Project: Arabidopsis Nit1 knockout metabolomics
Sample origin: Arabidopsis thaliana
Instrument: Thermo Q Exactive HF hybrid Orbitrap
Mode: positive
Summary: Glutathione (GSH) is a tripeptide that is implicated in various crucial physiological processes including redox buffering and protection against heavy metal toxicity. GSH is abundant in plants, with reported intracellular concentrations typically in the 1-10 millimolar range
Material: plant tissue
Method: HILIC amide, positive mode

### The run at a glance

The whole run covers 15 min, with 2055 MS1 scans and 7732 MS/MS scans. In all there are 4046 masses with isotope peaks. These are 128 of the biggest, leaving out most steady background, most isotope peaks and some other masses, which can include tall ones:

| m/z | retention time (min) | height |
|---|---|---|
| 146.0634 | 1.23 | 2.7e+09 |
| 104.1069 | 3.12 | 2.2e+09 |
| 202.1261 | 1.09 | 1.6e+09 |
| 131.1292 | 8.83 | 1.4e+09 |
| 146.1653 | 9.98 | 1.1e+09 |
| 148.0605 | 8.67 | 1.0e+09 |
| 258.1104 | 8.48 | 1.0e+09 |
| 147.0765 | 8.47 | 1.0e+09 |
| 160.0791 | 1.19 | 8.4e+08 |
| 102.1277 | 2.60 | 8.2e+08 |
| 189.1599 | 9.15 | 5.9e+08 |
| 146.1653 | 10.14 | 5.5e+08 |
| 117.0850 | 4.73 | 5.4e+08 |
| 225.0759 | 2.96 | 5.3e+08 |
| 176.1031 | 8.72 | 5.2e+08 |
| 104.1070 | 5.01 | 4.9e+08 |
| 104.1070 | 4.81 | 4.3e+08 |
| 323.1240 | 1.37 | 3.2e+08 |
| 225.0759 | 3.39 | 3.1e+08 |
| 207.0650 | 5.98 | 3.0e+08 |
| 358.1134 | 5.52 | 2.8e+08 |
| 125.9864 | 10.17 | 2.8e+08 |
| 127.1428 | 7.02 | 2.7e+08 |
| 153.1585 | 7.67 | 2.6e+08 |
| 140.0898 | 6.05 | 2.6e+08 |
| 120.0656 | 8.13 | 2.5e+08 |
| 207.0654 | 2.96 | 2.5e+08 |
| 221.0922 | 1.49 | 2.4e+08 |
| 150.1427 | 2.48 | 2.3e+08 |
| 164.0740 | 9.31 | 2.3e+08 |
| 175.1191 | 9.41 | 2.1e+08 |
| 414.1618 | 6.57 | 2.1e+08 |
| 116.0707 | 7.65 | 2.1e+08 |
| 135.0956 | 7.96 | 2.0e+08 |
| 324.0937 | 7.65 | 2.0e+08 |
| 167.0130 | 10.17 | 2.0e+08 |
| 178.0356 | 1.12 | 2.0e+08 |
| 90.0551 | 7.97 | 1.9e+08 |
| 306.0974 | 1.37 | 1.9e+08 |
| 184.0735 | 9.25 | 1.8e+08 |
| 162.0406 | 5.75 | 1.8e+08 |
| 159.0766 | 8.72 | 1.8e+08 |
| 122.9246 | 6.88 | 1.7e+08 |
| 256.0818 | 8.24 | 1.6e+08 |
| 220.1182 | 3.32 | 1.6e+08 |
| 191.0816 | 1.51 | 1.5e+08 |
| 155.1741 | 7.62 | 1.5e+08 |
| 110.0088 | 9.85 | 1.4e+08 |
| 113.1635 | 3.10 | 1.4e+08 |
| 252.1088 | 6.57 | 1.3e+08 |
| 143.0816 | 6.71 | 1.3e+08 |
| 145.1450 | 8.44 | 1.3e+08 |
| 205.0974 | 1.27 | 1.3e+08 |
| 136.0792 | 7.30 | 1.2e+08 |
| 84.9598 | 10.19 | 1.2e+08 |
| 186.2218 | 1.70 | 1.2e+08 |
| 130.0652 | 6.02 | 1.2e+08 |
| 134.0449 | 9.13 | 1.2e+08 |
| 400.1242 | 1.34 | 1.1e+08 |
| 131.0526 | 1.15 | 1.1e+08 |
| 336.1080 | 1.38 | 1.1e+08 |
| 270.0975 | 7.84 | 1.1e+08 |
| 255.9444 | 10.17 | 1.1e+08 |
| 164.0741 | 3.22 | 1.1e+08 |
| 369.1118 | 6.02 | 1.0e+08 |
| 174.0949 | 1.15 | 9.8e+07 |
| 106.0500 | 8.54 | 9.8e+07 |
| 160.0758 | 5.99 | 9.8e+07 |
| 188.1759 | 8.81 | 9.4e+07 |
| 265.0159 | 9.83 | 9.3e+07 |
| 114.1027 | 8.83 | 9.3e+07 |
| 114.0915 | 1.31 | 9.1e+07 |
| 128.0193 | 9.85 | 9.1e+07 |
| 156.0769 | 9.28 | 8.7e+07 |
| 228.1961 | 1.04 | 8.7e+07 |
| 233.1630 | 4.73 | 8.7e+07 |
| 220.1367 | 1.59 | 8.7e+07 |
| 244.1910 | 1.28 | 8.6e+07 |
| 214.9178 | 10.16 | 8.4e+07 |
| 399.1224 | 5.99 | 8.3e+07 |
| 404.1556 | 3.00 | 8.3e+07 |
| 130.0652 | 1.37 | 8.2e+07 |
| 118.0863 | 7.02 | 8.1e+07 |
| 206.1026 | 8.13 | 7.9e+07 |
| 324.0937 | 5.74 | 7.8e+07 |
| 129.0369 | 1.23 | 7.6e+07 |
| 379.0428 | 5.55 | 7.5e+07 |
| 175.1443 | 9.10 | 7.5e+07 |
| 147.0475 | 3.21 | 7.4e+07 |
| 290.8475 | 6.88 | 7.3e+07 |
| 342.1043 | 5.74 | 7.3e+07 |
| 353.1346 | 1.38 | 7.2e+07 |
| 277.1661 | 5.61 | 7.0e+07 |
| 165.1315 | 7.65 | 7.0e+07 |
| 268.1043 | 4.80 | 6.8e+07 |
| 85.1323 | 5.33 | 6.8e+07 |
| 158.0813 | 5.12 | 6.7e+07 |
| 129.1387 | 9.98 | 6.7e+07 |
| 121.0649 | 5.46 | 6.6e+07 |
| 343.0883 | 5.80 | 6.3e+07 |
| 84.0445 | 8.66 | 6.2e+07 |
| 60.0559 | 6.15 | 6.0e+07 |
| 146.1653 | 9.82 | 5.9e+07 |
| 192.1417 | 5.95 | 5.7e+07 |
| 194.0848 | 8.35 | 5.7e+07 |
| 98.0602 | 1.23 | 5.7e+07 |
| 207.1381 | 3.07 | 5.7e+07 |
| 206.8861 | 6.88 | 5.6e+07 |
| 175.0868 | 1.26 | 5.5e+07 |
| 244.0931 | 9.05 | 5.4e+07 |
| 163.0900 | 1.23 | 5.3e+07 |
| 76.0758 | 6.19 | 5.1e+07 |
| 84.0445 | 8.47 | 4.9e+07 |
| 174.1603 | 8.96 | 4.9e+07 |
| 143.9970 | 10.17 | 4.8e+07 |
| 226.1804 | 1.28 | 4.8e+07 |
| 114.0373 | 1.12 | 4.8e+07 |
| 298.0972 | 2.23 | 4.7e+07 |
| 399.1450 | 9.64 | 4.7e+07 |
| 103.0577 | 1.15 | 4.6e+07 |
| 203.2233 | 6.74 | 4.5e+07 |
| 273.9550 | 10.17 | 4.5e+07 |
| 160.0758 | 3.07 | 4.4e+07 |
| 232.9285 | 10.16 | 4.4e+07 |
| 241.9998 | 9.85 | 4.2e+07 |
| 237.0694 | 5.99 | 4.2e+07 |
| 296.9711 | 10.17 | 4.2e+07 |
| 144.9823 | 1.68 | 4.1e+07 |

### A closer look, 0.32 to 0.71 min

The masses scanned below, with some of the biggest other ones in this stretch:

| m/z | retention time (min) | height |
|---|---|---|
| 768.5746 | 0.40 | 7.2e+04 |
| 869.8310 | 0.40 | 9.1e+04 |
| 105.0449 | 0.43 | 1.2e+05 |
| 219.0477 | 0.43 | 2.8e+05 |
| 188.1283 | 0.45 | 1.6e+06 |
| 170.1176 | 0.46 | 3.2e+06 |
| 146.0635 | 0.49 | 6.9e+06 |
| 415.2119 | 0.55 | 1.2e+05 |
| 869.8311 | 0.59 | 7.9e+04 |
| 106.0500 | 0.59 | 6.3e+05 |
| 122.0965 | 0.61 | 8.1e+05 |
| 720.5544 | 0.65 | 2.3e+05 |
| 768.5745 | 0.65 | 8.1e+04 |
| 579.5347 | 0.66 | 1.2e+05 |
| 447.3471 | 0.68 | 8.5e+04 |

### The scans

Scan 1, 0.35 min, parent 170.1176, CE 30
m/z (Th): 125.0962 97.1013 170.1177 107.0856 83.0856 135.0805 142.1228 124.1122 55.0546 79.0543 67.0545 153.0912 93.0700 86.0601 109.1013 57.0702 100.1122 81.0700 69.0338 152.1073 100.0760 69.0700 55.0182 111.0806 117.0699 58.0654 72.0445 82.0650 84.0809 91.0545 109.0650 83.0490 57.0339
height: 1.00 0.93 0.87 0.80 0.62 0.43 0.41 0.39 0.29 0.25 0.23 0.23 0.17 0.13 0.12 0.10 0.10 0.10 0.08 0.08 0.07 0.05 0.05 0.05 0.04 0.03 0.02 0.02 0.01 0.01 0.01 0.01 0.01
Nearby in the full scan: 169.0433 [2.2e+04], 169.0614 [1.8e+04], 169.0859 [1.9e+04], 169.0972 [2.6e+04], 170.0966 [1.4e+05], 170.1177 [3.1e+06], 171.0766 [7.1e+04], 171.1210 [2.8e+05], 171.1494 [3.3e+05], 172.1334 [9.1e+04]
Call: Composition C9H16NO2+; not identified further.
Peak formulas, by exact mass:
- m/z 170.1177 precursor
- m/z 153.0912 C9H13O2+ loss of NH3
- m/z 152.1073 C9H14NO+ loss of H2O
- m/z 142.1228 C8H16NO+ loss of CO
- m/z 135.0805 C9H11O+ loss of H2O + NH3
- m/z 125.0962 C8H13O+ loss of CH3NO
- m/z 124.1122 C8H14N+ loss of CH2O2
- m/z 117.0699 C9H9+ loss of 2 H2O + NH3
- m/z 111.0806 C7H11O+ loss of C2H5NO
- m/z 109.1013 C8H13+ loss of CH3NO2
- m/z 107.0856 C8H11+ loss of CH5NO2
- m/z 100.1122 C6H14N+ loss of C3H2O2
- m/z 100.0760 C5H10NO+ loss of C4H6O
- m/z 97.1013 C7H13+ loss of C2H3NO2
- m/z 93.0700 C7H9+ loss of C2H7NO2
- m/z 86.0601 C4H8NO+ loss of C5H8O
- m/z 83.0856 C6H11+ loss of C3H5NO2
- m/z 81.0700 C6H9+ loss of C3H7NO2
- m/z 79.0543 C6H7+ loss of C3H9NO2
- m/z 69.0700 C5H9+ loss of C4H7NO2
- m/z 69.0338 C4H5O+ loss of C5H11NO
- m/z 67.0545 C5H7+ loss of C4H9NO2
- m/z 57.0702 C4H9+ loss of C5H7NO2
- m/z 55.0546 C4H7+ loss of C5H9NO2
- m/z 55.0182 C3H3O+ loss of C6H13NO

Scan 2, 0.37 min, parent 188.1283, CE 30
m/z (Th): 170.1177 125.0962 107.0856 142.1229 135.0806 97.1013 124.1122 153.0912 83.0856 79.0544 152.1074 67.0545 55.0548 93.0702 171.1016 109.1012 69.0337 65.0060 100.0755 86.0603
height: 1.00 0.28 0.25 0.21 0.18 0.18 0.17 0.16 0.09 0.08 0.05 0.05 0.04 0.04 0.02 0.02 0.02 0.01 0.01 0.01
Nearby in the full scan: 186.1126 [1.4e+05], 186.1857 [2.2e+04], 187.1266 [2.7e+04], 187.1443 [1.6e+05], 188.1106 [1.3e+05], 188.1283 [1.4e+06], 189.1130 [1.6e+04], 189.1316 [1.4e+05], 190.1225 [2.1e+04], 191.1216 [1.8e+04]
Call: C9H18NO3+; most likely C9H17NO3 as [M+H]+. No structure assigned. Class: Fatty Acyls.
Peak formulas, by exact mass:
- m/z 170.1177 C9H16NO2+ loss of H2O
- m/z 153.0912 C9H13O2+ loss of H2O + NH3
- m/z 152.1074 C9H14NO+ loss of 2 H2O
- m/z 142.1229 C8H16NO+ loss of CH2O2
- m/z 135.0806 C9H11O+ loss of 2 H2O + NH3
- m/z 125.0962 C8H13O+ loss of CH5NO2
- m/z 124.1122 C8H14N+ loss of CH2O2 + H2O
- m/z 107.0856 C8H11+
- m/z 97.1013 C7H13+ loss of C2H5NO3
- m/z 83.0856 C6H11+ loss of C3H7NO3
- m/z 79.0544 C6H7+
- m/z 67.0545 C5H7+ loss of C4H11NO3
- m/z 55.0548 C4H7+ loss of C5H11NO3
Possible structures for C9H17NO3 [M+H]+ (probability):
- 9-amino-9-oxononanoic acid, NC(=O)CCCCCCCC(=O)O 0.35
- 8-amino-7-oxononanoic acid, CC(N)C(=O)CCCCCC(=O)O 0.07
- 8-amino-2-methyl-8-oxooctanoic acid, CC(CCCCCC(N)=O)C(=O)O 0.05
- other 0.53

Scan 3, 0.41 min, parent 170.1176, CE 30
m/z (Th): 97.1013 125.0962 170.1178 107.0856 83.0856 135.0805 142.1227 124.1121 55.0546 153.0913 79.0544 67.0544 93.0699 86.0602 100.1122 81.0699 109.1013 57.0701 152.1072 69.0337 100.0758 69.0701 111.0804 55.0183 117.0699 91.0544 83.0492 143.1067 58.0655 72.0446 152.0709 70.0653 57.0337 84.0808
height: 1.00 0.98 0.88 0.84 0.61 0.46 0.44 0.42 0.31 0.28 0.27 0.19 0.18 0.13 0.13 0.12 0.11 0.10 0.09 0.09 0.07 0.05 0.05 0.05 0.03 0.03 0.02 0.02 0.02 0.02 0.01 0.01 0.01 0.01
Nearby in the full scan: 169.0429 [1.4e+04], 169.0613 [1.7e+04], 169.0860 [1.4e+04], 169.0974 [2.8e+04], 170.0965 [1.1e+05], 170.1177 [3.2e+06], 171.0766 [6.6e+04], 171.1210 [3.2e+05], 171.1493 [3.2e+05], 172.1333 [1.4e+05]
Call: Composition C9H16NO2+; not identified further.
Peak formulas, by exact mass:
- m/z 170.1178 precursor
- m/z 153.0913 C9H13O2+ loss of NH3
- m/z 152.1072 C9H14NO+ loss of H2O
- m/z 142.1227 C8H16NO+ loss of CO
- m/z 135.0805 C9H11O+ loss of H2O + NH3
- m/z 125.0962 C8H13O+ loss of CH3NO
- m/z 124.1121 C8H14N+ loss of CH2O2
- m/z 111.0804 C7H11O+ loss of C2H5NO
- m/z 109.1013 C8H13+ loss of CH3NO2
- m/z 107.0856 C8H11+ loss of CH5NO2
- m/z 100.1122 C6H14N+ loss of C3H2O2
- m/z 100.0758 C5H10NO+ loss of C4H6O
- m/z 97.1013 C7H13+ loss of C2H3NO2
- m/z 93.0699 C7H9+ loss of C2H7NO2
- m/z 86.0602 C4H8NO+ loss of C5H8O
- m/z 83.0856 C6H11+ loss of C3H5NO2
- m/z 81.0699 C6H9+ loss of C3H7NO2
- m/z 79.0544 C6H7+ loss of C3H9NO2
- m/z 69.0701 C5H9+ loss of C4H7NO2
- m/z 69.0337 C4H5O+ loss of C5H11NO
- m/z 67.0544 C5H7+ loss of C4H9NO2
- m/z 57.0701 C4H9+ loss of C5H7NO2
- m/z 55.0546 C4H7+ loss of C5H9NO2
- m/z 55.0183 C3H3O+ loss of C6H13NO

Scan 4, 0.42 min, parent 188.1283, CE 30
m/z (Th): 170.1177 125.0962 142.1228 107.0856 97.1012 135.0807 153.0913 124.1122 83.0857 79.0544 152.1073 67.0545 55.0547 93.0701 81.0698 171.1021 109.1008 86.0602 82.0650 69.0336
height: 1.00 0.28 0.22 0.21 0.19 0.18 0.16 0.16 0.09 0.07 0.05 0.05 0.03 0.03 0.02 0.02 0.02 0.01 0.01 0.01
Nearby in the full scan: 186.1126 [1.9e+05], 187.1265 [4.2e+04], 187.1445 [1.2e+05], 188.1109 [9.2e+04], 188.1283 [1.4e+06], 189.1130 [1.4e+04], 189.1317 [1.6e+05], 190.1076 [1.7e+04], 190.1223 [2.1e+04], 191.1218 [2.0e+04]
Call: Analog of Azelaic acid (O=C(O)CCCCCCCC(=O)O); mass difference -0.9840, +HN -O. Ion C9H18NO3+, neutral C9H17NO3. Treat the relationship as a lead only.
Peak formulas, by exact mass:
- m/z 171.1021 C9H15O3+ loss of NH3
- m/z 170.1177 C9H16NO2+ loss of H2O
- m/z 153.0913 C9H13O2+ loss of H2O + NH3
- m/z 152.1073 C9H14NO+ loss of 2 H2O
- m/z 142.1228 C8H16NO+ loss of CH2O2
- m/z 135.0807 C9H11O+ loss of 2 H2O + NH3
- m/z 125.0962 C8H13O+ loss of CH5NO2
- m/z 124.1122 C8H14N+ loss of CH2O2 + H2O
- m/z 109.1008 C8H13+ loss of CH5NO3
- m/z 107.0856 C8H11+
- m/z 97.1012 C7H13+ loss of C2H5NO3
- m/z 93.0701 C7H9+
- m/z 83.0857 C6H11+ loss of C3H7NO3
- m/z 82.0650 C5H8N+ loss of C4H10O3
- m/z 81.0698 C6H9+ loss of C3H9NO3
- m/z 79.0544 C6H7+
- m/z 67.0545 C5H7+ loss of C4H11NO3
- m/z 55.0547 C4H7+ loss of C5H11NO3

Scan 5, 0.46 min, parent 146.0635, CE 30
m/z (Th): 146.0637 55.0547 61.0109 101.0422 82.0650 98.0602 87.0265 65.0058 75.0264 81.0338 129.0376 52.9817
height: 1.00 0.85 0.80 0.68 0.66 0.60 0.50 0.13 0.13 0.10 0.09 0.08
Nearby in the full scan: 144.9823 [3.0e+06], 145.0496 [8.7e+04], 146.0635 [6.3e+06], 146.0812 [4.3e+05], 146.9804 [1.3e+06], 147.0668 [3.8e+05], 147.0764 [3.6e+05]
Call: Composition C6H12NOS+; not identified further.
Peak formulas, by exact mass:
- m/z 146.0637 precursor
- m/z 129.0376 C6H9OS+ loss of NH3
- m/z 101.0422 C5H9S+ loss of CH3NO
- m/z 98.0602 C5H8NO+ loss of CH4S
- m/z 87.0265 C4H7S+ loss of C2H5NO
- m/z 82.0650 C5H8N+ loss of CH4OS
- m/z 81.0338 C5H5O+
- m/z 75.0264 C3H7S+ loss of C3H5NO
- m/z 65.0058 CH5OS+ loss of C5H7N
- m/z 61.0109 C2H5S+ loss of C4H7NO
- m/z 55.0547 C4H7+ loss of C2H5NOS

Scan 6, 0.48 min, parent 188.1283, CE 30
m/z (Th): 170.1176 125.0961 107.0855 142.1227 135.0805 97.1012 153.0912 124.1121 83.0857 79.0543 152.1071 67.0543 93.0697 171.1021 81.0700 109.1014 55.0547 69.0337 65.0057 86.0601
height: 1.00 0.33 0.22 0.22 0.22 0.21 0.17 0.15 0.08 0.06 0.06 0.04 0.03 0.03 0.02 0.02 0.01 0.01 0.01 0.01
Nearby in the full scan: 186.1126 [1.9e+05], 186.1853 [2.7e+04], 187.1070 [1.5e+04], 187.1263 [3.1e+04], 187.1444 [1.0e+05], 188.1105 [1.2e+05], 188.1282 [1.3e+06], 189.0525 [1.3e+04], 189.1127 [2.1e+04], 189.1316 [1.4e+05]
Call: C9H18NO3+; most likely C9H17NO3 as [M+H]+. No structure assigned. Class: Fatty Acyls.
Peak formulas, by exact mass:
- m/z 170.1176 C9H16NO2+ loss of H2O
- m/z 153.0912 C9H13O2+ loss of H2O + NH3
- m/z 152.1071 C9H14NO+ loss of 2 H2O
- m/z 142.1227 C8H16NO+ loss of CH2O2
- m/z 135.0805 C9H11O+ loss of 2 H2O + NH3
- m/z 125.0961 C8H13O+ loss of CH5NO2
- m/z 124.1121 C8H14N+ loss of CH2O2 + H2O
- m/z 107.0855 C8H11+
- m/z 97.1012 C7H13+ loss of C2H5NO3
- m/z 83.0857 C6H11+ loss of C3H7NO3
- m/z 79.0543 C6H7+
- m/z 67.0543 C5H7+ loss of C4H11NO3
Possible structures for C9H17NO3 [M+H]+ (probability):
- 9-amino-9-oxononanoic acid, NC(=O)CCCCCCCC(=O)O 0.35
- 8-amino-7-oxononanoic acid, CC(N)C(=O)CCCCCC(=O)O 0.07
- 8-amino-2-methyl-8-oxooctanoic acid, CC(CCCCCC(N)=O)C(=O)O 0.05
- other 0.53

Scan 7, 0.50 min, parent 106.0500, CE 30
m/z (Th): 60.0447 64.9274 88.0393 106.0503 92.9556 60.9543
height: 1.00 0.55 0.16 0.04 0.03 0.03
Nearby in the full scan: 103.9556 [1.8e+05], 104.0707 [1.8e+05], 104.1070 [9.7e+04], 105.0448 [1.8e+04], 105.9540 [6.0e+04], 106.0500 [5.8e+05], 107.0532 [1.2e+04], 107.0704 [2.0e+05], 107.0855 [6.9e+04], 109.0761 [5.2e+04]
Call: C3H8NO3+; most likely C3H7NO3 as [M+H]+. No structure assigned.
Peak formulas, by exact mass:
- m/z 106.0503 precursor
- m/z 88.0393 C3H6NO2+ loss of H2O
- m/z 60.0447 C2H6NO+ loss of CH2O2
Possible structures for C3H7NO3 [M+H]+ (probability):
- SERINE, NC(CO)C(=O)O 0.41
- other 0.59

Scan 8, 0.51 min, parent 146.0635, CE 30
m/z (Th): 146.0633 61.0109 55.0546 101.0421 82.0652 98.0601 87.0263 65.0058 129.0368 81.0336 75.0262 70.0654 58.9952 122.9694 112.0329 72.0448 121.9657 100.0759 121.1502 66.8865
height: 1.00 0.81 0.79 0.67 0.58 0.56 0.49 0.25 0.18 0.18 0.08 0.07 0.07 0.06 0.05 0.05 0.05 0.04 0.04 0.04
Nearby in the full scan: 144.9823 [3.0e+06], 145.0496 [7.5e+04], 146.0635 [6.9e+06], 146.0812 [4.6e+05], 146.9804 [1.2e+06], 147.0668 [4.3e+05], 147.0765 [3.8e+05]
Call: Composition C6H12NOS+; not identified further.
Peak formulas, by exact mass:
- m/z 146.0633 precursor
- m/z 129.0368 C6H9OS+ loss of NH3
- m/z 101.0421 C5H9S+ loss of CH3NO
- m/z 100.0759 C5H10NO+ loss of CH2S
- m/z 98.0601 C5H8NO+ loss of CH4S
- m/z 87.0263 C4H7S+ loss of C2H5NO
- m/z 82.0652 C5H8N+ loss of CH4OS
- m/z 81.0336 C5H5O+
- m/z 75.0262 C3H7S+ loss of C3H5NO
- m/z 72.0448 C3H6NO+ loss of C3H6S
- m/z 70.0654 C4H8N+ loss of C2H4OS
- m/z 65.0058 CH5OS+ loss of C5H7N
- m/z 61.0109 C2H5S+ loss of C4H7NO
- m/z 58.9952 C2H3S+ loss of C4H9NO
- m/z 55.0546 C4H7+ loss of C2H5NOS

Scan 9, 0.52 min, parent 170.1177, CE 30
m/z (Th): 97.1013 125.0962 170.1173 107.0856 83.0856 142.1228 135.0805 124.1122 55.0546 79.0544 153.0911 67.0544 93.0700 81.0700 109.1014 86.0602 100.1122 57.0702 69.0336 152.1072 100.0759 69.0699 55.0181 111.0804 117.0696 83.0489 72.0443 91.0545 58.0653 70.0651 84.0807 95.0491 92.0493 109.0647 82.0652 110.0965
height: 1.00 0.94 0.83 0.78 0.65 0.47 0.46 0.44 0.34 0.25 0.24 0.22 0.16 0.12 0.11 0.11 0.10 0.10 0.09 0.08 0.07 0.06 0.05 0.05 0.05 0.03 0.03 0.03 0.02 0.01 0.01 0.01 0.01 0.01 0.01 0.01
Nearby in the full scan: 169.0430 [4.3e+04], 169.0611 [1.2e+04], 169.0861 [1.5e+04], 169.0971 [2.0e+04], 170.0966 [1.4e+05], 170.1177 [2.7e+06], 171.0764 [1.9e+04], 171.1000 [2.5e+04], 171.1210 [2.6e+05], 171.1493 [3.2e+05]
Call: Composition C9H16NO2+; not identified further.
Peak formulas, by exact mass:
- m/z 170.1173 precursor
- m/z 153.0911 C9H13O2+ loss of NH3
- m/z 152.1072 C9H14NO+ loss of H2O
- m/z 142.1228 C8H16NO+ loss of CO
- m/z 135.0805 C9H11O+ loss of H2O + NH3
- m/z 125.0962 C8H13O+ loss of CH3NO
- m/z 124.1122 C8H14N+ loss of CH2O2
- m/z 117.0696 C9H9+ loss of 2 H2O + NH3
- m/z 111.0804 C7H11O+ loss of C2H5NO
- m/z 109.1014 C8H13+ loss of CH3NO2
- m/z 107.0856 C8H11+ loss of CH5NO2
- m/z 100.1122 C6H14N+ loss of C3H2O2
- m/z 100.0759 C5H10NO+ loss of C4H6O
- m/z 97.1013 C7H13+ loss of C2H3NO2
- m/z 93.0700 C7H9+ loss of C2H7NO2
- m/z 86.0602 C4H8NO+ loss of C5H8O
- m/z 83.0856 C6H11+ loss of C3H5NO2
- m/z 81.0700 C6H9+ loss of C3H7NO2
- m/z 79.0544 C6H7+ loss of C3H9NO2
- m/z 69.0699 C5H9+ loss of C4H7NO2
- m/z 69.0336 C4H5O+ loss of C5H11NO
- m/z 67.0544 C5H7+ loss of C4H9NO2
- m/z 57.0702 C4H9+ loss of C5H7NO2
- m/z 55.0546 C4H7+ loss of C5H9NO2
- m/z 55.0181 C3H3O+ loss of C6H13NO

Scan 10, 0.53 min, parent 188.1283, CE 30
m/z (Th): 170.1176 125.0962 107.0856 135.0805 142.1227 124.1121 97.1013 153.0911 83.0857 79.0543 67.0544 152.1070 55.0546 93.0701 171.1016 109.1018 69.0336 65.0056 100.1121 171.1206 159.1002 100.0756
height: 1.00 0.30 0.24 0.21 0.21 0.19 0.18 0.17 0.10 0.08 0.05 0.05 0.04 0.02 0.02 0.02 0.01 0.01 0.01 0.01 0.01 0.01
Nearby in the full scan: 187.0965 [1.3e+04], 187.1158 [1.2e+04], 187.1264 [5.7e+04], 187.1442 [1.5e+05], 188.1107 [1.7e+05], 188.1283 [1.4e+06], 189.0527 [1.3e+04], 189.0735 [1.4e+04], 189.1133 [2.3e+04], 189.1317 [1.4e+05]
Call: Level 3: related to the [M+H]+ ion of Azelaic acid, O=C(O)CCCCCCCC(=O)O, with +HN -O (-0.9840 Da). That gives C9H17NO3 ([M+H]+). The link is tentative.
Peak formulas, by exact mass:
- m/z 171.1016 C9H15O3+ loss of NH3
- m/z 170.1176 C9H16NO2+ loss of H2O
- m/z 153.0911 C9H13O2+ loss of H2O + NH3
- m/z 152.1070 C9H14NO+ loss of 2 H2O
- m/z 142.1227 C8H16NO+ loss of CH2O2
- m/z 135.0805 C9H11O+ loss of 2 H2O + NH3
- m/z 125.0962 C8H13O+ loss of CH5NO2
- m/z 124.1121 C8H14N+ loss of CH2O2 + H2O
- m/z 109.1018 C8H13+ loss of CH5NO3
- m/z 107.0856 C8H11+
- m/z 97.1013 C7H13+ loss of C2H5NO3
- m/z 93.0701 C7H9+
- m/z 83.0857 C6H11+ loss of C3H7NO3
- m/z 79.0543 C6H7+
- m/z 67.0544 C5H7+ loss of C4H11NO3
- m/z 55.0546 C4H7+ loss of C5H11NO3

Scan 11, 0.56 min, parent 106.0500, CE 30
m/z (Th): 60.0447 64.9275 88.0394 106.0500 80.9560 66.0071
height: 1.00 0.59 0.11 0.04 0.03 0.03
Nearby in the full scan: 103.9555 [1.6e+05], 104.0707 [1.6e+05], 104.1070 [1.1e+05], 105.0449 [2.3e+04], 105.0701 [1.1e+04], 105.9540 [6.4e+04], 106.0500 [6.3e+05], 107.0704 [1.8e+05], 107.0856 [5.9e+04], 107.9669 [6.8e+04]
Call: C3H8NO3+; most likely C3H7NO3 as [M+H]+. No structure assigned.
Peak formulas, by exact mass:
- m/z 106.0500 precursor
- m/z 88.0394 C3H6NO2+ loss of H2O
- m/z 60.0447 C2H6NO+ loss of CH2O2
Possible structures for C3H7NO3 [M+H]+ (probability):
- SERINE, NC(CO)C(=O)O 0.41
- other 0.59

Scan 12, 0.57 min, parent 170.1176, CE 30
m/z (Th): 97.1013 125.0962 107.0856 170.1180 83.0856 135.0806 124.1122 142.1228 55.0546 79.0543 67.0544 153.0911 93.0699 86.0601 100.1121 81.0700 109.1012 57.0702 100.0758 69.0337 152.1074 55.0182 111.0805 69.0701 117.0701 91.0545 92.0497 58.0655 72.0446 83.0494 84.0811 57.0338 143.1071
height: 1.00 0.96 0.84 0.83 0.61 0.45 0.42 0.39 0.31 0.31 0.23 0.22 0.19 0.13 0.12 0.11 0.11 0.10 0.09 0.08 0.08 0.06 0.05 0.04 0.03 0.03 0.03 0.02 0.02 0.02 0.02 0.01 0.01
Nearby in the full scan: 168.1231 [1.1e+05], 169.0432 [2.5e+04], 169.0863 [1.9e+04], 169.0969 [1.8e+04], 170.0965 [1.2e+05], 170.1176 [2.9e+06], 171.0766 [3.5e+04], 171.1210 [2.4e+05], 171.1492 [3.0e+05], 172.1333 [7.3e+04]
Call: Composition C9H16NO2+; not identified further.
Peak formulas, by exact mass:
- m/z 170.1180 precursor
- m/z 153.0911 C9H13O2+ loss of NH3
- m/z 152.1074 C9H14NO+ loss of H2O
- m/z 142.1228 C8H16NO+ loss of CO
- m/z 135.0806 C9H11O+ loss of H2O + NH3
- m/z 125.0962 C8H13O+ loss of CH3NO
- m/z 124.1122 C8H14N+ loss of CH2O2
- m/z 111.0805 C7H11O+ loss of C2H5NO
- m/z 109.1012 C8H13+ loss of CH3NO2
- m/z 107.0856 C8H11+ loss of CH5NO2
- m/z 100.1121 C6H14N+ loss of C3H2O2
- m/z 100.0758 C5H10NO+ loss of C4H6O
- m/z 97.1013 C7H13+ loss of C2H3NO2
- m/z 93.0699 C7H9+ loss of C2H7NO2
- m/z 86.0601 C4H8NO+ loss of C5H8O
- m/z 83.0856 C6H11+ loss of C3H5NO2
- m/z 81.0700 C6H9+ loss of C3H7NO2
- m/z 79.0543 C6H7+ loss of C3H9NO2
- m/z 69.0337 C4H5O+ loss of C5H11NO
- m/z 67.0544 C5H7+ loss of C4H9NO2
- m/z 57.0702 C4H9+ loss of C5H7NO2
- m/z 55.0546 C4H7+ loss of C5H9NO2
- m/z 55.0182 C3H3O+ loss of C6H13NO

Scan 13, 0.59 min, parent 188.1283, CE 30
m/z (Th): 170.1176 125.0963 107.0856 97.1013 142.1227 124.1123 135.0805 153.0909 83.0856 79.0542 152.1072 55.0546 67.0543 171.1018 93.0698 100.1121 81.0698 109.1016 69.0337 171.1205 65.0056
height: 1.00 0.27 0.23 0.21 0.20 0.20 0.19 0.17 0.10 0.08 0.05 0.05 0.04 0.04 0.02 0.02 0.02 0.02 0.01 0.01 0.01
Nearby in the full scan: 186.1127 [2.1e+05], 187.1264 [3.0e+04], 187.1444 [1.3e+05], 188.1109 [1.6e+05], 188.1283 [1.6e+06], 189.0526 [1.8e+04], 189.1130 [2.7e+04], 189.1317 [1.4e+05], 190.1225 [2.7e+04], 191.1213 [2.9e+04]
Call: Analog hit: Azelaic acid | O=C(O)CCCCCCCC(=O)O | [M+H]+ | delta -0.9840 | +HN -O. So [M+H]+ of C9H17NO3. Treat the relationship as a lead only.
Peak formulas, by exact mass:
- m/z 171.1018 C9H15O3+ loss of NH3
- m/z 170.1176 C9H16NO2+ loss of H2O
- m/z 153.0909 C9H13O2+ loss of H2O + NH3
- m/z 152.1072 C9H14NO+ loss of 2 H2O
- m/z 142.1227 C8H16NO+ loss of CH2O2
- m/z 135.0805 C9H11O+ loss of 2 H2O + NH3
- m/z 125.0963 C8H13O+ loss of CH5NO2
- m/z 124.1123 C8H14N+ loss of CH2O2 + H2O
- m/z 109.1016 C8H13+ loss of CH5NO3
- m/z 107.0856 C8H11+
- m/z 97.1013 C7H13+ loss of C2H5NO3
- m/z 93.0698 C7H9+
- m/z 83.0856 C6H11+ loss of C3H7NO3
- m/z 81.0698 C6H9+ loss of C3H9NO3
- m/z 79.0542 C6H7+
- m/z 67.0543 C5H7+ loss of C4H11NO3
- m/z 55.0546 C4H7+ loss of C5H11NO3

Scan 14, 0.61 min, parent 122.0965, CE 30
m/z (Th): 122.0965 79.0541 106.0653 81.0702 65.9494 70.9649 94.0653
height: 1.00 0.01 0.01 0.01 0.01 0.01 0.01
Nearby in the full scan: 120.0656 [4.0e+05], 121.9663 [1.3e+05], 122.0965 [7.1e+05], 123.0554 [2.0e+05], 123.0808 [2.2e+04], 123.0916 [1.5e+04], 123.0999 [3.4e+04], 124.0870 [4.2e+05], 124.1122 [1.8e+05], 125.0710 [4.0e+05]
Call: Composition C8H12N+; not identified further.
Peak formulas, by exact mass:
- m/z 122.0965 precursor
- m/z 106.0653 C7H8N+ loss of CH4
- m/z 94.0653 C6H8N+ loss of C2H4
- m/z 81.0702 C6H9+ loss of C2H3N
- m/z 79.0541 C6H7+ loss of C2H5N

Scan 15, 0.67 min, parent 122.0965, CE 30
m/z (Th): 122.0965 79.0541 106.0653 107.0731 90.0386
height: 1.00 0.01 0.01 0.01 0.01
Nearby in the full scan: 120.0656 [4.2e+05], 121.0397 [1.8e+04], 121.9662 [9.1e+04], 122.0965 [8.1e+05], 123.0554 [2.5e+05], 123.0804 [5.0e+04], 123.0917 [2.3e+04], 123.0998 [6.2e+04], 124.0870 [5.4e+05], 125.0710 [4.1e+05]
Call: C8H12N+; most likely C8H11N as [M+H]+. No structure assigned.
Peak formulas, by exact mass:
- m/z 122.0965 precursor
- m/z 107.0731 C7H9N+•
- m/z 106.0653 C7H8N+ loss of CH4
- m/z 79.0541 C6H7+ loss of C2H5N
Possible structures for C8H11N [M+H]+ (probability):
- 2,5-Xylidine, Cc1ccc(C)c(N)c1 0.34
- 2,4-Dimethylaniline, Cc1ccc(N)c(C)c1 0.11
- 3,5-Xylidine, Cc1cc(C)cc(N)c1 0.10
- other 0.45

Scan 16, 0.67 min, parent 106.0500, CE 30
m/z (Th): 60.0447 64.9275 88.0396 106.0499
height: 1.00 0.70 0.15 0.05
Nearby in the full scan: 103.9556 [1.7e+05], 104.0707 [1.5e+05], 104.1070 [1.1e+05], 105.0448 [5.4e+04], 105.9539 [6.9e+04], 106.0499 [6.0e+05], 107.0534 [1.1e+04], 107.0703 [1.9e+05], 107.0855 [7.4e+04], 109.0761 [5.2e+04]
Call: C3H8NO3+; most likely C3H7NO3 as [M+H]+. No structure assigned.
Peak formulas, by exact mass:
- m/z 106.0499 precursor
- m/z 88.0396 C3H6NO2+ loss of H2O
- m/z 60.0447 C2H6NO+ loss of CH2O2
Possible structures for C3H7NO3 [M+H]+ (probability):
- SERINE, NC(CO)C(=O)O 0.41
- other 0.59

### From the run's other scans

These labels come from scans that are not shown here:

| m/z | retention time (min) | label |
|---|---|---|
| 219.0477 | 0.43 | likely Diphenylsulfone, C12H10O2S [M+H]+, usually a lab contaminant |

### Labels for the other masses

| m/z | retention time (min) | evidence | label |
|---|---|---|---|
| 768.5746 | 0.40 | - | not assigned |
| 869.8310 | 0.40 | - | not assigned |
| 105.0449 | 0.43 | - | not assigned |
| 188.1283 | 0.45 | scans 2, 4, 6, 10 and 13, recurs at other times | probably C9H17NO3 [M+H]+ (perhaps background, or a peak's tail) |
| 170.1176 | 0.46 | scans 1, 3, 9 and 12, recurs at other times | C9H16NO2+ (perhaps background, or a peak's tail) |
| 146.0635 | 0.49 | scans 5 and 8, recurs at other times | C6H12NOS+ (perhaps background, or a peak's tail) |
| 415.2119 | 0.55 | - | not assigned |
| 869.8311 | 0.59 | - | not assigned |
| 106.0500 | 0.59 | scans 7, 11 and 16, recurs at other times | probably C3H7NO3 [M+H]+ (perhaps background, or a peak's tail) |
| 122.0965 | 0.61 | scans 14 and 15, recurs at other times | probably C8H11N [M+H]+ (perhaps background, or a peak's tail) |
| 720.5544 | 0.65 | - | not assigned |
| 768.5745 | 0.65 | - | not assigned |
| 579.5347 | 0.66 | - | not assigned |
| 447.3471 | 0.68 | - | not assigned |